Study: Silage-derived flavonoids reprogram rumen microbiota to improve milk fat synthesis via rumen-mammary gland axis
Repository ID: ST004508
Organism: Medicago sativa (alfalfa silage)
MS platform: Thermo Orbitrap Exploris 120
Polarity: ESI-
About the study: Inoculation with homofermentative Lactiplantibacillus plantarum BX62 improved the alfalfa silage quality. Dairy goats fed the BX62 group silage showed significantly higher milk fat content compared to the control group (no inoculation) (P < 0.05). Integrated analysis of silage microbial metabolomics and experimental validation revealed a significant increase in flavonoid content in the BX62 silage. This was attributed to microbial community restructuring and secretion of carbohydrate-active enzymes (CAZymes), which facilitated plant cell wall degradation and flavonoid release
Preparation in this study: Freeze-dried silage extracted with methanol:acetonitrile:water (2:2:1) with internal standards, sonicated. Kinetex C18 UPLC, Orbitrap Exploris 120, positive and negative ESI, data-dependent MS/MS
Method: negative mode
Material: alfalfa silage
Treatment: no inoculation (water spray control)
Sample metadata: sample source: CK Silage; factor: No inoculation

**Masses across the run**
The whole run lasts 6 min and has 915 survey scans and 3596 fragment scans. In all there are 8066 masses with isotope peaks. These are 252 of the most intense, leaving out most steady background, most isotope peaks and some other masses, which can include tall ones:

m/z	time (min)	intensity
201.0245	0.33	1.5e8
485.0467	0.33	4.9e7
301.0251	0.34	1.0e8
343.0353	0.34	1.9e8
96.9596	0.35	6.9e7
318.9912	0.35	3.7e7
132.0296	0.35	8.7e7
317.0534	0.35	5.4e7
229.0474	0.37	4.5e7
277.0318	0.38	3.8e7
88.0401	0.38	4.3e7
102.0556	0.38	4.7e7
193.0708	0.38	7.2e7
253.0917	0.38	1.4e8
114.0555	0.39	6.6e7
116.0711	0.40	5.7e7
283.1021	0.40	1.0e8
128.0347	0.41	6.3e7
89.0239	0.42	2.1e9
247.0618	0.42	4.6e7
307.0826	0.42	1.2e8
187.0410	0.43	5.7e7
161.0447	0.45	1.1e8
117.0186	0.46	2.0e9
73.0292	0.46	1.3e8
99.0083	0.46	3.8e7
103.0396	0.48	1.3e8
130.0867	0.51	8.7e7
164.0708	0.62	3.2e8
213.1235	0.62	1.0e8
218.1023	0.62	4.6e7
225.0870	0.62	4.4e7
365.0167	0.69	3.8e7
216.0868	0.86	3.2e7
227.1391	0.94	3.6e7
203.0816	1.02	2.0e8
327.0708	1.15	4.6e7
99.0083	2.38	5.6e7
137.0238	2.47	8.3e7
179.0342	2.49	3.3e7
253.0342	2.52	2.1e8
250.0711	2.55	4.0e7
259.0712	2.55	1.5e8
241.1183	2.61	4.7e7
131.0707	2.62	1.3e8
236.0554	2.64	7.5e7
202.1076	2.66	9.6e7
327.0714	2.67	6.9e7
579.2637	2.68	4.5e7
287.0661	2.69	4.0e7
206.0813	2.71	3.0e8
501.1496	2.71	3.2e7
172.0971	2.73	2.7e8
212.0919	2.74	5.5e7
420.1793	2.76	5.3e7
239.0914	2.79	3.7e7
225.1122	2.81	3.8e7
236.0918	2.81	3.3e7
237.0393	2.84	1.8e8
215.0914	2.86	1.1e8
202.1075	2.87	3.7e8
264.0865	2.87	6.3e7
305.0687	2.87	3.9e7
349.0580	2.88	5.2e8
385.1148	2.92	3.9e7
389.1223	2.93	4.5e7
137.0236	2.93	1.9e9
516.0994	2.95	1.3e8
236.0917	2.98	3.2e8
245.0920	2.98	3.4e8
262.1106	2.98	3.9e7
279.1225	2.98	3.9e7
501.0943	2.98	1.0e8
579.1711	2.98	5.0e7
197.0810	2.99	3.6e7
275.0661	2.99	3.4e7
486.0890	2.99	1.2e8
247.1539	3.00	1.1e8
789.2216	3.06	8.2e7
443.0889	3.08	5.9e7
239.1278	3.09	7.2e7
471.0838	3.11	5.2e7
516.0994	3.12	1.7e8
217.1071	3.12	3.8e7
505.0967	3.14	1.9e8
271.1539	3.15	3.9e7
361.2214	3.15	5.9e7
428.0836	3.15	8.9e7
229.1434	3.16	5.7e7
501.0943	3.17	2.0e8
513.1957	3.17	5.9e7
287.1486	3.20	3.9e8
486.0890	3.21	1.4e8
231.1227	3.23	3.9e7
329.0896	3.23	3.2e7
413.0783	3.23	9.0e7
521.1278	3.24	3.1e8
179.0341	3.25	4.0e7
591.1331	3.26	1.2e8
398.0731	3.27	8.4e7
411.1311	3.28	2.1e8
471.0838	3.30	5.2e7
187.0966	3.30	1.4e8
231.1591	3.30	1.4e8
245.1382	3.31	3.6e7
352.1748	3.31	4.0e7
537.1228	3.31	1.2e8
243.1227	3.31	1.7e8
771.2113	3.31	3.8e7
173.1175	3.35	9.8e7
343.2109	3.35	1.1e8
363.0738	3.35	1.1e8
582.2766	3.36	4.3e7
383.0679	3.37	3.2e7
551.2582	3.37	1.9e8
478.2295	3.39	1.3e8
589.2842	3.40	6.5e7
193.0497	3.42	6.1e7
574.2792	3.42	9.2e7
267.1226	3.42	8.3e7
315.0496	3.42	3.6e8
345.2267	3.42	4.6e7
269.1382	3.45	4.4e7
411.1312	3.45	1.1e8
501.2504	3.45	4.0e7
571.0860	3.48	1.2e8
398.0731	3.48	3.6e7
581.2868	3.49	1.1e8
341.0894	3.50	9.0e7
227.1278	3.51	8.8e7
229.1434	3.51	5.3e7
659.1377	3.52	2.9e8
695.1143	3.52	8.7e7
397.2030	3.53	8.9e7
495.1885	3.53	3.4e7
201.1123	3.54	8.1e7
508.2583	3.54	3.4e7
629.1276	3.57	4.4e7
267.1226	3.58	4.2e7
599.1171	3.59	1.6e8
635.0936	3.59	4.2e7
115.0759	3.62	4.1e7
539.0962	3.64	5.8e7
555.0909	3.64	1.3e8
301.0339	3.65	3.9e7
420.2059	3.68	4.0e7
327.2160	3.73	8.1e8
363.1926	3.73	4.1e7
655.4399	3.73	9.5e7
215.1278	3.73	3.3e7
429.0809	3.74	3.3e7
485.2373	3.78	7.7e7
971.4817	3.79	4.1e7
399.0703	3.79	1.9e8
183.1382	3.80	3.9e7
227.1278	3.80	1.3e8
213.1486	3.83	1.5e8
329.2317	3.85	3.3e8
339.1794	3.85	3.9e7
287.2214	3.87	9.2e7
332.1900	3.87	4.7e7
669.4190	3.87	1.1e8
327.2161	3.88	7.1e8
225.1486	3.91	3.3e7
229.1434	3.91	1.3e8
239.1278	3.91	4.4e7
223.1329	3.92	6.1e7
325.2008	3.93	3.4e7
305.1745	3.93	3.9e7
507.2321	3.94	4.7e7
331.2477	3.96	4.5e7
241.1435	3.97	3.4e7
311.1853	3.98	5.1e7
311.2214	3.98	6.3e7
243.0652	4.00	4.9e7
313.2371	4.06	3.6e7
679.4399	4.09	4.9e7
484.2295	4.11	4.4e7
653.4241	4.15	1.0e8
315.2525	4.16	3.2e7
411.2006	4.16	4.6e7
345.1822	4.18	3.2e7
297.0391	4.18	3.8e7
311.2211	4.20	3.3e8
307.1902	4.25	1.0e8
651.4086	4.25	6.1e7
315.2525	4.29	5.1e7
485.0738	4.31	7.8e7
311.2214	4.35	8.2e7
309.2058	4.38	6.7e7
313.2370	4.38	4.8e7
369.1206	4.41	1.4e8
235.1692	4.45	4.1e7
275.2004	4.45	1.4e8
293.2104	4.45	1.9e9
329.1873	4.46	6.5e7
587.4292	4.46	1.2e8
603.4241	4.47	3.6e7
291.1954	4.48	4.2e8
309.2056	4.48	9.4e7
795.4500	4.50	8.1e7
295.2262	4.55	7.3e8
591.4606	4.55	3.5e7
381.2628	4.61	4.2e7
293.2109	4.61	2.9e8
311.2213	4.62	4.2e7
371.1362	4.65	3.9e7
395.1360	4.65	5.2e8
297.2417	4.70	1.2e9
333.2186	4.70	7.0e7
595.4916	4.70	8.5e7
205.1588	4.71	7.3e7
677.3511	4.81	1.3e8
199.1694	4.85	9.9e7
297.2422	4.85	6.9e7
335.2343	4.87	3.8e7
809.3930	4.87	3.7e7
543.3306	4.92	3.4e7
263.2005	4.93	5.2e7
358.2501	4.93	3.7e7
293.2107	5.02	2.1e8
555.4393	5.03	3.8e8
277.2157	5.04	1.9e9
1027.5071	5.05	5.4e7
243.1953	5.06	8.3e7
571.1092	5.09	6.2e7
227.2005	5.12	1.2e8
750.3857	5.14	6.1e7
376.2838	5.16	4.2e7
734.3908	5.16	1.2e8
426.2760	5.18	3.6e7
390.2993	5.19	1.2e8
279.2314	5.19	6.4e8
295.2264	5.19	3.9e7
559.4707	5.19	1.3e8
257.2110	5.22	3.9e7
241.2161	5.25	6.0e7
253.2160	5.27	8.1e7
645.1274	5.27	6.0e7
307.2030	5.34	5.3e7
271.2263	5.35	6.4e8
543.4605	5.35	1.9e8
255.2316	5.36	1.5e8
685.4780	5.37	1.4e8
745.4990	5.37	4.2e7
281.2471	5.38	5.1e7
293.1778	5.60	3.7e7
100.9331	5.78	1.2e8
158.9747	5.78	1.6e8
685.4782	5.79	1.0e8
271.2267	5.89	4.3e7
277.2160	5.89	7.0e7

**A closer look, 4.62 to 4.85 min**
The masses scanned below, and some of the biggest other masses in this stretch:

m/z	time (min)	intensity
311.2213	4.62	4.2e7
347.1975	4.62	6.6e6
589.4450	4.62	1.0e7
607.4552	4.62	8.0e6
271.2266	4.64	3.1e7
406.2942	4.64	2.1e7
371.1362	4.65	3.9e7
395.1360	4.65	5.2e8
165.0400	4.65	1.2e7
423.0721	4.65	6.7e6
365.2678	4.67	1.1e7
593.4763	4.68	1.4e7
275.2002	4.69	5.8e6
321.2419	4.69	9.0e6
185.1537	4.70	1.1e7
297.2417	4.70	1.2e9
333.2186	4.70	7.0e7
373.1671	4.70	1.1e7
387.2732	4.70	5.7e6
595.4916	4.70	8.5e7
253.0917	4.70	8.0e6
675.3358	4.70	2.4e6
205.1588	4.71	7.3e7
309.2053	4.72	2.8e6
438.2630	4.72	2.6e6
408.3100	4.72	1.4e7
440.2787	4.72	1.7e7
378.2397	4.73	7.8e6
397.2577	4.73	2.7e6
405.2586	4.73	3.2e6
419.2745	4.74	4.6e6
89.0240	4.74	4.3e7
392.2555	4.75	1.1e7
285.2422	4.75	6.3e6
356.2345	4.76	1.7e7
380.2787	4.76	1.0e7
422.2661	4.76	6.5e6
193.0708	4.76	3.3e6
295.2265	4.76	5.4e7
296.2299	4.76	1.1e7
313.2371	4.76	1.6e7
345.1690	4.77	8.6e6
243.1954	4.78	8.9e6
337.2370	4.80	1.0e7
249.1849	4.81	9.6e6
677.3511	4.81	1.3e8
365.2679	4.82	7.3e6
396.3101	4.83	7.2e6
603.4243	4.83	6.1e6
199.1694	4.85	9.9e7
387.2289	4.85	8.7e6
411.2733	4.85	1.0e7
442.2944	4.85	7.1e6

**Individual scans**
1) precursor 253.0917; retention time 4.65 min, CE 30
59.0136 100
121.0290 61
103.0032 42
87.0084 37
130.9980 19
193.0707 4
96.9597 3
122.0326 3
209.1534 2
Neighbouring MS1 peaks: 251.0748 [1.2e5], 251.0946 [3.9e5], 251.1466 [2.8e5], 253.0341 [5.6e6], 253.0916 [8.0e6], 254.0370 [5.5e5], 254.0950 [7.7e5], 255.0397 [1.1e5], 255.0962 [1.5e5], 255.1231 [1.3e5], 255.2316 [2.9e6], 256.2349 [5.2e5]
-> Composition C9H17O8-; not identified further. Estimated probability 0.99.
Chance of each structure for C7H14O6 [M+CH3COO]-: 0.10 Quebrachitol, COC1C(O)C(O)C(O)C(O)C1O | 0.04 Methyl beta-galactoside, COC1OC(CO)C(O)C(O)C1O | 0.86 none of these
Fragment ions: 59.0136 C2H3O2- | 87.0084 C3H3O3- | 103.0032 C3H3O4- | 121.0290 C7H5O2- | 130.9980 C4H3O5-

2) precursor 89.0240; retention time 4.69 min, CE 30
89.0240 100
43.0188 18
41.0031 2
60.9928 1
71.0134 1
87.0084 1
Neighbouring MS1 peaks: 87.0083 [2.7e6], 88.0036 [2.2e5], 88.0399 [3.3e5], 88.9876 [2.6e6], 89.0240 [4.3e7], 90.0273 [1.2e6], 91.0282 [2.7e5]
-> Composition C3H5O3-; not identified further. Estimated probability 1.00.
Fragment ions: 41.0031 C2HO- | 43.0188 C2H3O- | 60.9928 CHO3- | 71.0134 C3H3O2- | 89.0240 C3H5O3- precursor

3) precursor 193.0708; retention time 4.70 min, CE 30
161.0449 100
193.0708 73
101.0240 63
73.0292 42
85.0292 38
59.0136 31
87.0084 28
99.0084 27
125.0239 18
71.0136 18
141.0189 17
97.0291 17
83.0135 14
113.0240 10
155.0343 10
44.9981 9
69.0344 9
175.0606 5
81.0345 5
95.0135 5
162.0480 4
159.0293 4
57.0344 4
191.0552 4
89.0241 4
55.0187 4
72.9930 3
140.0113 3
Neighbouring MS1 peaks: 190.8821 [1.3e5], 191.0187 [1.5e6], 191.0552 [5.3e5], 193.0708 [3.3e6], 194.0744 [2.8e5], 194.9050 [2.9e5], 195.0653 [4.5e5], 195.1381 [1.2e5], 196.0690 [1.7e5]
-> Formula C7H14O6, ion [M-H]-. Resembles Quebrachitol (COC1C(O)C(O)C(O)C(O)C1O) but not peak for peak; possibly an isomer. Class: Organic oxygen compounds / Organooxygen compounds.
Fragment ions: 55.0187 C3H3O- | 57.0344 C3H5O- | 59.0136 C2H3O2- | 69.0344 C4H5O- | 71.0136 C3H3O2- | 72.9930 C2HO3- | 73.0292 C3H5O2- | 81.0345 C5H5O- | 83.0135 C4H3O2- | 85.0292 C4H5O2- | 87.0084 C3H3O3- | 95.0135 C5H3O2- | 97.0291 C5H5O2- | 99.0084 C4H3O3- | 101.0240 C4H5O3- | 113.0240 C5H5O3- | 125.0239 C6H5O3- | 141.0189 C6H5O4- | 159.0293 C6H7O5- | 161.0449 C6H9O5- | 175.0606 C7H11O5- | 193.0708 C7H13O6- precursor

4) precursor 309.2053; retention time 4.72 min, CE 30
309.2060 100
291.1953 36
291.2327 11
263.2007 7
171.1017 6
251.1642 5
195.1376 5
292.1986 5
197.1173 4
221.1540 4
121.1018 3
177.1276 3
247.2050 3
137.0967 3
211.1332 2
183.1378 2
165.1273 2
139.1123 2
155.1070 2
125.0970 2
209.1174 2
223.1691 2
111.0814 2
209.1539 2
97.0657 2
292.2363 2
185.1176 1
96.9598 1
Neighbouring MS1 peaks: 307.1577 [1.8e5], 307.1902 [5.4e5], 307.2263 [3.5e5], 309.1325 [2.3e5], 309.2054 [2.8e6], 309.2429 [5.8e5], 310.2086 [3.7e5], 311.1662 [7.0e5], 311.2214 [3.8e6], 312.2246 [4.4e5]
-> Composition C18H29O4-; not identified further. Estimated probability 1.00.
Fragment ions: 97.0657 C6H9O- | 111.0814 C7H11O- | 121.1018 C9H13- | 125.0970 C8H13O- | 137.0967 C9H13O- | 139.1123 C9H15O- | 155.1070 C9H15O2- | 165.1273 C11H17O- | 171.1017 C9H15O3- | 177.1276 C12H17O- | 183.1378 C11H19O2- | 185.1176 C10H17O3- | 195.1376 C12H19O2- | 197.1173 C11H17O3- | 209.1174 C12H17O3- | 209.1539 C13H21O2- | 211.1332 C12H19O3- | 221.1540 C14H21O2- | 223.1691 C14H23O2- | 247.2050 C17H27O- | 251.1642 C15H23O3- | 263.2007 C17H27O2- | 291.1953 C18H27O3- | 309.2060 C18H29O4- precursor

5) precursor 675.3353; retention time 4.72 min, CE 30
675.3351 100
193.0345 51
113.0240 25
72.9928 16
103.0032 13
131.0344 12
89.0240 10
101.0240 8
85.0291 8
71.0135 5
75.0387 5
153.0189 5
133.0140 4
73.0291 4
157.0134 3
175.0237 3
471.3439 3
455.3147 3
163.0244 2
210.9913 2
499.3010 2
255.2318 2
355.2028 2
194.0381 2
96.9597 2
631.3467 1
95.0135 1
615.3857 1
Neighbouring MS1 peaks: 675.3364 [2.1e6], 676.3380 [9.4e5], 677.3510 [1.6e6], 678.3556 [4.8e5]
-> Ion C36H51O12-, likely [M-H]- of C36H52O12; structure open. Estimated probability 0.96.
Fragment ions: 71.0135 C3H3O2- | 72.9928 C2HO3- | 73.0291 C3H5O2- | 85.0291 C4H5O2- | 89.0240 C3H5O3- | 101.0240 C4H5O3- | 103.0032 C3H3O4- | 113.0240 C5H5O3- | 131.0344 C5H7O4- | 133.0140 C4H5O5- | 153.0189 C7H5O4- | 157.0134 C6H5O5- | 163.0244 C5H7O6- | 175.0237 C6H7O6- | 193.0345 C6H9O7- | 455.3147 C29H43O4- | 675.3351 C36H51O12- precursor

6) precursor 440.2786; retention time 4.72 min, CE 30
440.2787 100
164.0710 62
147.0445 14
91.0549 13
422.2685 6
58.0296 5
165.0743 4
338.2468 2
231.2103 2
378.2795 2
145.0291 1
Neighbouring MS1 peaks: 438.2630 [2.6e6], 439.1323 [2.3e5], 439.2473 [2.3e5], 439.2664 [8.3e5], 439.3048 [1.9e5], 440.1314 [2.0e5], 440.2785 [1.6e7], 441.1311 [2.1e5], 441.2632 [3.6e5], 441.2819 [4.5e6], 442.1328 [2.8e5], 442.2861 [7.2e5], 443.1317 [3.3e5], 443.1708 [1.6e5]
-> Ion C27H38NO4-, likely [M-H]- of C27H39NO4; structure open. Estimated probability 0.98. Class: Carboxylic acids and derivatives.
Fragment ions: 58.0296 C2H4NO- | 91.0549 C7H7- | 147.0445 C9H7O2- | 164.0710 C9H10NO2- | 422.2685 C27H36NO3- | 440.2787 C27H38NO4- precursor

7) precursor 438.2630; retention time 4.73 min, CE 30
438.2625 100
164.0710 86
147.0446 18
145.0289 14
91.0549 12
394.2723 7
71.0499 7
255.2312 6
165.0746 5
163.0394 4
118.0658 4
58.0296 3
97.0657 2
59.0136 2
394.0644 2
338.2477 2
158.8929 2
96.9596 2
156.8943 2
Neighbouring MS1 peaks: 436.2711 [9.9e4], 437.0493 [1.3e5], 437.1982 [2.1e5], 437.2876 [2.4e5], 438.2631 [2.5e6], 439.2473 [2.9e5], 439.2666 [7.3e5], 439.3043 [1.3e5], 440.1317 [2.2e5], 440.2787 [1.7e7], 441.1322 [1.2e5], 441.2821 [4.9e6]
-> Composition C27H36NO4-; not identified further. Estimated probability 0.98. Class: Carboxylic acids and derivatives.
Fragment ions: 71.0499 C4H7O- | 91.0549 C7H7- | 118.0658 C8H8N- | 145.0289 C9H5O2- | 147.0446 C9H7O2- | 163.0394 C9H7O3- | 164.0710 C9H10NO2- | 438.2625 C27H36NO4- precursor

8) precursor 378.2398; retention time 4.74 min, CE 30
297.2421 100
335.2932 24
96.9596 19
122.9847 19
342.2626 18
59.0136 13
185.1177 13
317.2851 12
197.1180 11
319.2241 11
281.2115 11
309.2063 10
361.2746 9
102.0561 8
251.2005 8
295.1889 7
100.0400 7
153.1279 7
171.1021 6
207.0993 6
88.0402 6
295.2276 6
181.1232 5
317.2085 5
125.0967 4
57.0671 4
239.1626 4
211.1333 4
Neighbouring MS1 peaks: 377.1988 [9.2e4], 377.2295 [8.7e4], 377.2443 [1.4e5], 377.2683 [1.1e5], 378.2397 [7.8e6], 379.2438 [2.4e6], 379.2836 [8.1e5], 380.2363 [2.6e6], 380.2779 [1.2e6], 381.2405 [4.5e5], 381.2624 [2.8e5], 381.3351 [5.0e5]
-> Mass differences fit HCl to 342.2626. Small ions: 171.1021 C9H15O3-, 153.1279 C10H17O-, 102.0561 C4H8NO2-, 100.0400 C4H6NO2-, 88.0402 C3H6NO2-, 59.0136 C2H3O2-. Formula candidates: C18H37NO5P- 0.34; C19H37ClNO4- 0.22. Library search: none.

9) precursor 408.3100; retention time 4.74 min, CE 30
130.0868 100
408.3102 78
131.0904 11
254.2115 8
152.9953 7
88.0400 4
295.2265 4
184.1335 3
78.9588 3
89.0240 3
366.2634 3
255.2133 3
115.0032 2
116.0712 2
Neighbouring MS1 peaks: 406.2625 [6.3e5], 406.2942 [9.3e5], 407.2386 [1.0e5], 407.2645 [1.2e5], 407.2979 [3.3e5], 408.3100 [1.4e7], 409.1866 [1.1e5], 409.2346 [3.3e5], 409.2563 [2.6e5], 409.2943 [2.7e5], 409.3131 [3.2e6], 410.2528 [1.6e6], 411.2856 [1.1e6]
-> Ion C24H42NO4-, likely [M-H]- of C24H43NO4; structure open. Estimated probability 0.96. Class: Carboxylic acids and derivatives.
Fragment ions: 88.0400 C3H6NO2- | 130.0868 C6H12NO2- | 254.2115 C15H28NO2- | 408.3102 C24H42NO4- precursor

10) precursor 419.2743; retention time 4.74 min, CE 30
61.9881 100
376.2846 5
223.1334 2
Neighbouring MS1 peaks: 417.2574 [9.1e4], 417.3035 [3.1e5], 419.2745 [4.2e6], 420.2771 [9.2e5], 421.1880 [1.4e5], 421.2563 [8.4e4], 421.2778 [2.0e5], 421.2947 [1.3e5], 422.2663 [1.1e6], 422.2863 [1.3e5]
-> Precursor ion composition C20H39N2O7-; no structure assigned.

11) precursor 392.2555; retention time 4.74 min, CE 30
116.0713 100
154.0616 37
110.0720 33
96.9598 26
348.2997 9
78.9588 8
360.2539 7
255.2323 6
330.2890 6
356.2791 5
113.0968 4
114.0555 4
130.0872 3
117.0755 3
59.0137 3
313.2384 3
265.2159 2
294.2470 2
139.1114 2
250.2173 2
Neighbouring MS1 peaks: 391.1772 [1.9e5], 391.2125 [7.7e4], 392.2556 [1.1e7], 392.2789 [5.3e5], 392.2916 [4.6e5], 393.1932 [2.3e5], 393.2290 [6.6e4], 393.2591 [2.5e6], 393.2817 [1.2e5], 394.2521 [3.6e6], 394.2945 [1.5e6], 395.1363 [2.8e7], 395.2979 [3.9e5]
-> Small ions: 154.0616 C6H8N3O2-, 116.0713 C5H10NO2-, 110.0720 C5H8N3-. No confident formula. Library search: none.

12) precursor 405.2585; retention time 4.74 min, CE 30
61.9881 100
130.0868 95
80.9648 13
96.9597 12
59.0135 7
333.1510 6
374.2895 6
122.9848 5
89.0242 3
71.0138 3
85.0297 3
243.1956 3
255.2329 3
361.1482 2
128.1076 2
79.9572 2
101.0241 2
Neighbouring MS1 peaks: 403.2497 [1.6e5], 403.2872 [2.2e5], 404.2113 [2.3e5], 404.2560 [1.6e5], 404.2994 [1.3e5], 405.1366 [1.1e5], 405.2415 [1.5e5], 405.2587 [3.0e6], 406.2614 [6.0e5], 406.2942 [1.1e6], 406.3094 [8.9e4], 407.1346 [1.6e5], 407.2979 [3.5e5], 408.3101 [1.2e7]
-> Formula candidates: C19H37N2O7- 0.71. Assuming C19H37N2O7-: assigned ions: 130.0868 C6H12NO2-, 59.0135 C2H3O2-. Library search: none.

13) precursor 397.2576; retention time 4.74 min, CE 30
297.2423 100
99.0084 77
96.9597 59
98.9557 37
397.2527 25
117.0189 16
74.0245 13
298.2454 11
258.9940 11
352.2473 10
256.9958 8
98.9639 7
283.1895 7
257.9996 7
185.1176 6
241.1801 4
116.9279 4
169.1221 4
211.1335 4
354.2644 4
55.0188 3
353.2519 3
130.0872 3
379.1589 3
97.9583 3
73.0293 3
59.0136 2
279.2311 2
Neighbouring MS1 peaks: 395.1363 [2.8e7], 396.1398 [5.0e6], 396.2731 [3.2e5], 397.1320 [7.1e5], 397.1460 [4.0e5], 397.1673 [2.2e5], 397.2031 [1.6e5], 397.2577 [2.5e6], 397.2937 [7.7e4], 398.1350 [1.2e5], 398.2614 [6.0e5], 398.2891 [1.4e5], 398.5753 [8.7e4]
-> Composition C22H37O6-; not identified further. Estimated probability 0.94. Class: Fatty Acyls.
Fragment ions: 99.0084 C4H3O3- | 117.0189 C4H5O4- | 169.1221 C10H17O2- | 185.1176 C10H17O3- | 241.1801 C14H25O3- | 283.1895 C16H27O4- | 297.2423 C18H33O3-

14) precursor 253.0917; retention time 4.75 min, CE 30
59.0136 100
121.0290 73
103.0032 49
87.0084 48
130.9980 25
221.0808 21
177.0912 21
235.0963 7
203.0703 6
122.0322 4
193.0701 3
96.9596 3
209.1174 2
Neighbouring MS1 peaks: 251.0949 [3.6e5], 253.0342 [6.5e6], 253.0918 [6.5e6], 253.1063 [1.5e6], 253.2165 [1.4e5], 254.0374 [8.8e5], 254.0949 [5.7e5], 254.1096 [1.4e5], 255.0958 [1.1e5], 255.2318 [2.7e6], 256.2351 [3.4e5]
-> Composition C9H17O8-; not identified further. Estimated probability 0.99.
Chance of each structure for C7H14O6 [M+CH3COO]-: 0.10 Quebrachitol, COC1C(O)C(O)C(O)C(O)C1O | 0.04 Methyl beta-galactoside, COC1OC(CO)C(O)C(O)C1O | 0.86 none of these
Fragment ions: 59.0136 C2H3O2- | 87.0084 C3H3O3- | 103.0032 C3H3O4- | 121.0290 C7H5O2- | 130.9980 C4H3O5-

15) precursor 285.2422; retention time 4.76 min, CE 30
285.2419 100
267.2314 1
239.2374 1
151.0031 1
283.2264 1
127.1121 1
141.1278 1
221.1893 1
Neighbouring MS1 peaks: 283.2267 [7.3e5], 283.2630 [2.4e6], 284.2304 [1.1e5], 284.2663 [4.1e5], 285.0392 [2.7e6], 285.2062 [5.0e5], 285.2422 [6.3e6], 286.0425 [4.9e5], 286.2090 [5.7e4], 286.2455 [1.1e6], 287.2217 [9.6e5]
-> Composition C17H33O3-; not identified further. Estimated probability 1.00. Class: Fatty Acyls.
Fragment ions: 127.1121 C8H15O- | 141.1278 C9H17O- | 221.1893 C15H25O- | 239.2374 C16H31O- | 267.2314 C17H31O2- | 285.2419 C17H33O3- precursor

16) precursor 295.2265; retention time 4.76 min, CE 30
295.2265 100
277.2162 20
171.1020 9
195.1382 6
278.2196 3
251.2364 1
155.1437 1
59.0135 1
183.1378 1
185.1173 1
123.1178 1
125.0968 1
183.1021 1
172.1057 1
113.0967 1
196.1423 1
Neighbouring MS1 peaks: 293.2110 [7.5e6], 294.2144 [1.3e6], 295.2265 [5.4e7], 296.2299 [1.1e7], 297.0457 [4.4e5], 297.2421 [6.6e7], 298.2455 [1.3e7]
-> Composition C18H31O3-; not identified further. Estimated probability 1.00. Class: Fatty Acyls.
Fragment ions: 59.0135 C2H3O2- | 155.1437 C10H19O- | 171.1020 C9H15O3- | 183.1378 C11H19O2- | 185.1173 C10H17O3- | 195.1382 C12H19O2- | 251.2364 C17H31O- | 277.2162 C18H29O2- | 295.2265 C18H31O3- precursor

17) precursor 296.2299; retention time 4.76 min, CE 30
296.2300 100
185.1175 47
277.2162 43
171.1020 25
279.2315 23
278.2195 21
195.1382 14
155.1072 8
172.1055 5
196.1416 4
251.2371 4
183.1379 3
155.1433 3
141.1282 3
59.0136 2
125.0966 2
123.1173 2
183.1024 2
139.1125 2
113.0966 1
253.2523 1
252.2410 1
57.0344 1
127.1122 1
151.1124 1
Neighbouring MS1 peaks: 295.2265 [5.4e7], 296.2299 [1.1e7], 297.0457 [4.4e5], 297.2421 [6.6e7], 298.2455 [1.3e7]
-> A weak lead: FA 18:2;O, C18H32O3, [M-H]-. What was isolated is the M+1 isotope of that ion. Estimated probability 0.54.

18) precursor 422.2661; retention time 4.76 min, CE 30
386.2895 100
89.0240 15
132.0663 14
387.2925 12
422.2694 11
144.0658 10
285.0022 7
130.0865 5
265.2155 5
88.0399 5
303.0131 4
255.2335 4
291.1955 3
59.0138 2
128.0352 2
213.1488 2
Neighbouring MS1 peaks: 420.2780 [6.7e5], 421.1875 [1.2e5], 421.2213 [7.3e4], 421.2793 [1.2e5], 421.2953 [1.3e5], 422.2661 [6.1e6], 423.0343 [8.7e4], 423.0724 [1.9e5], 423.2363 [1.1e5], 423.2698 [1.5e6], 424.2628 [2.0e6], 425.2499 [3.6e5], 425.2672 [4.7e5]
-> Ion C21H41ClNO5-, likely [M+Cl]- of C21H41NO5; structure open. Another ion of the same compound would help confirm this. Estimated probability 0.80.
Fragment ions: 88.0399 C3H6NO2- | 89.0240 C3H5O3- | 130.0865 C6H12NO2- | 132.0663 C5H10NO3- | 144.0658 C6H10NO3- | 386.2895 C21H40NO5- | 422.2694 C21H41ClNO5- precursor

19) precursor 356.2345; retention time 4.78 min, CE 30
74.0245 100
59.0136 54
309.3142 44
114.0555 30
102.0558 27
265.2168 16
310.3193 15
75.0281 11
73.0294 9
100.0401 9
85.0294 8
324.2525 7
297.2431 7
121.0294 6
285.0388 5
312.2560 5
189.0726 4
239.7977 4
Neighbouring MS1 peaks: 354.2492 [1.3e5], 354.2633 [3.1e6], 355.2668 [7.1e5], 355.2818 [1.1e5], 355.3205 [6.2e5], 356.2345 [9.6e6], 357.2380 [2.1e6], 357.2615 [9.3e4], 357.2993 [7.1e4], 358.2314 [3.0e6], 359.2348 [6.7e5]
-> Small ions: 114.0555 C5H8NO2-, 102.0558 C4H8NO2-, 100.0401 C4H6NO2-, 85.0294 C4H5O2-, 74.0245 C2H4NO2-, 73.0294 C3H5O2-, 59.0136 C2H3O2-. No confident formula. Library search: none.

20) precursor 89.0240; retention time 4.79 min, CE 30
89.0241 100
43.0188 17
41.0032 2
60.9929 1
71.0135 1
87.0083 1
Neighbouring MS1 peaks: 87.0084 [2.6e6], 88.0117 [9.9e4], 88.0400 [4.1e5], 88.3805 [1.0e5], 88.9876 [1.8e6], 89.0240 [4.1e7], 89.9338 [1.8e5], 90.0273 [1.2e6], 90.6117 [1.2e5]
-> Composition C3H5O3-; not identified further. Possibly formed in the source. Estimated probability 1.00.
Fragment ions: 41.0032 C2HO- | 43.0188 C2H3O- | 60.9929 CHO3- | 71.0135 C3H3O2- | 89.0241 C3H5O3- precursor

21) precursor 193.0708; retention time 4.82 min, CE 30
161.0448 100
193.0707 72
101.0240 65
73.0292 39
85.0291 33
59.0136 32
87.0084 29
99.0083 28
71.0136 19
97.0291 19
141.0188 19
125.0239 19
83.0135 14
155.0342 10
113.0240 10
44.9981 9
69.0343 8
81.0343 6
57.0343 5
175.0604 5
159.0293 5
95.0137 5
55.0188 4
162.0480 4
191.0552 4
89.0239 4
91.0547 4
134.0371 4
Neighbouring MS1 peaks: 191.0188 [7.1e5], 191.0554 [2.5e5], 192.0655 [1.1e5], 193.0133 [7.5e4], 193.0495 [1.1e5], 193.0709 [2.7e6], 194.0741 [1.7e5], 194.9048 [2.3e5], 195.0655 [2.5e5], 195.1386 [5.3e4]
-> C7H14O6, [M-H]-: Quebrachitol or an isomer (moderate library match). COC1C(O)C(O)C(O)C(O)C1O.
Fragment ions: 55.0188 C3H3O- | 57.0343 C3H5O- | 59.0136 C2H3O2- | 69.0343 C4H5O- | 71.0136 C3H3O2- | 73.0292 C3H5O2- | 81.0343 C5H5O- | 83.0135 C4H3O2- | 85.0291 C4H5O2- | 87.0084 C3H3O3- | 95.0137 C5H3O2- | 97.0291 C5H5O2- | 99.0083 C4H3O3- | 101.0240 C4H5O3- | 113.0240 C5H5O3- | 125.0239 C6H5O3- | 141.0188 C6H5O4- | 159.0293 C6H7O5- | 161.0448 C6H9O5- | 175.0604 C7H11O5- | 193.0707 C7H13O6- precursor

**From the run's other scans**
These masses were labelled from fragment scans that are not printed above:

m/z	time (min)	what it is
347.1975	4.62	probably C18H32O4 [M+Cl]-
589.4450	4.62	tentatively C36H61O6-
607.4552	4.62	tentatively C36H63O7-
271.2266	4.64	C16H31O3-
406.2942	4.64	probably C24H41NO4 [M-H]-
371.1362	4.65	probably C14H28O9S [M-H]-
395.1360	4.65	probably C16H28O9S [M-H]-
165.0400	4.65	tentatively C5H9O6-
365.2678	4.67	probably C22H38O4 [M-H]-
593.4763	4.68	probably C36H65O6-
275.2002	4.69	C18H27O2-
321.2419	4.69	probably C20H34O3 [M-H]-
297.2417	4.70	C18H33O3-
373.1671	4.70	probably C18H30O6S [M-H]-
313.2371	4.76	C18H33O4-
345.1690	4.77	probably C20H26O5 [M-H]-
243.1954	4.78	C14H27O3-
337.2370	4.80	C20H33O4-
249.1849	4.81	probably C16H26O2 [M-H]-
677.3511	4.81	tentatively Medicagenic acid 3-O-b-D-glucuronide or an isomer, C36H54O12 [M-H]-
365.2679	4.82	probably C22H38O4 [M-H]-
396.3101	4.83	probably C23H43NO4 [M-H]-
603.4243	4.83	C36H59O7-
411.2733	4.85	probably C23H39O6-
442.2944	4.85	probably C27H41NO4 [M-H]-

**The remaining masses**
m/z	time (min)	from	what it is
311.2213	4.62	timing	probably [M-H]- of the molecule that gives 347.1975 (C18H32O4)
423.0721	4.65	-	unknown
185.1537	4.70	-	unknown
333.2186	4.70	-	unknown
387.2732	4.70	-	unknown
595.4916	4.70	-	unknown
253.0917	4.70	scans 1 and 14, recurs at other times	C9H17O8- (perhaps background, or a peak's tail)
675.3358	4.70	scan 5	probably C36H52O12 [M-H]-
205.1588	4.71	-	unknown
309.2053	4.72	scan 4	C18H29O4-
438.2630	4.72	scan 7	C27H36NO4-
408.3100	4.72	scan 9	probably C24H43NO4 [M-H]-
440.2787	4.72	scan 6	probably C27H39NO4 [M-H]-
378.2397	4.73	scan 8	unknown
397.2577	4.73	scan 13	C22H37O6-
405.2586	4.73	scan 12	unknown
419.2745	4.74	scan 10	C20H39N2O7-
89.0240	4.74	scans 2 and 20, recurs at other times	C3H5O3- (perhaps background, or a peak's tail)
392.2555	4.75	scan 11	unknown
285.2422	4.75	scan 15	C17H33O3-
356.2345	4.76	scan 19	unknown
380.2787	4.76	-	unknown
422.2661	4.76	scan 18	probably C21H41NO5 [M+Cl]-
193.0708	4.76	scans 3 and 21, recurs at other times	tentatively Quebrachitol or an isomer, C7H14O6 [M-H]- (perhaps background, or a peak's tail)
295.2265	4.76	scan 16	C18H31O3-
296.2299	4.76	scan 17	perhaps an isotope peak of C18H31O3-
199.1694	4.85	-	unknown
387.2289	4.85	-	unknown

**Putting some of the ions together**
- At 4.62 min, 2 masses probably come from one molecule, C18H32O4: 347.1975 [M+Cl]- and 311.2213 [M-H]-.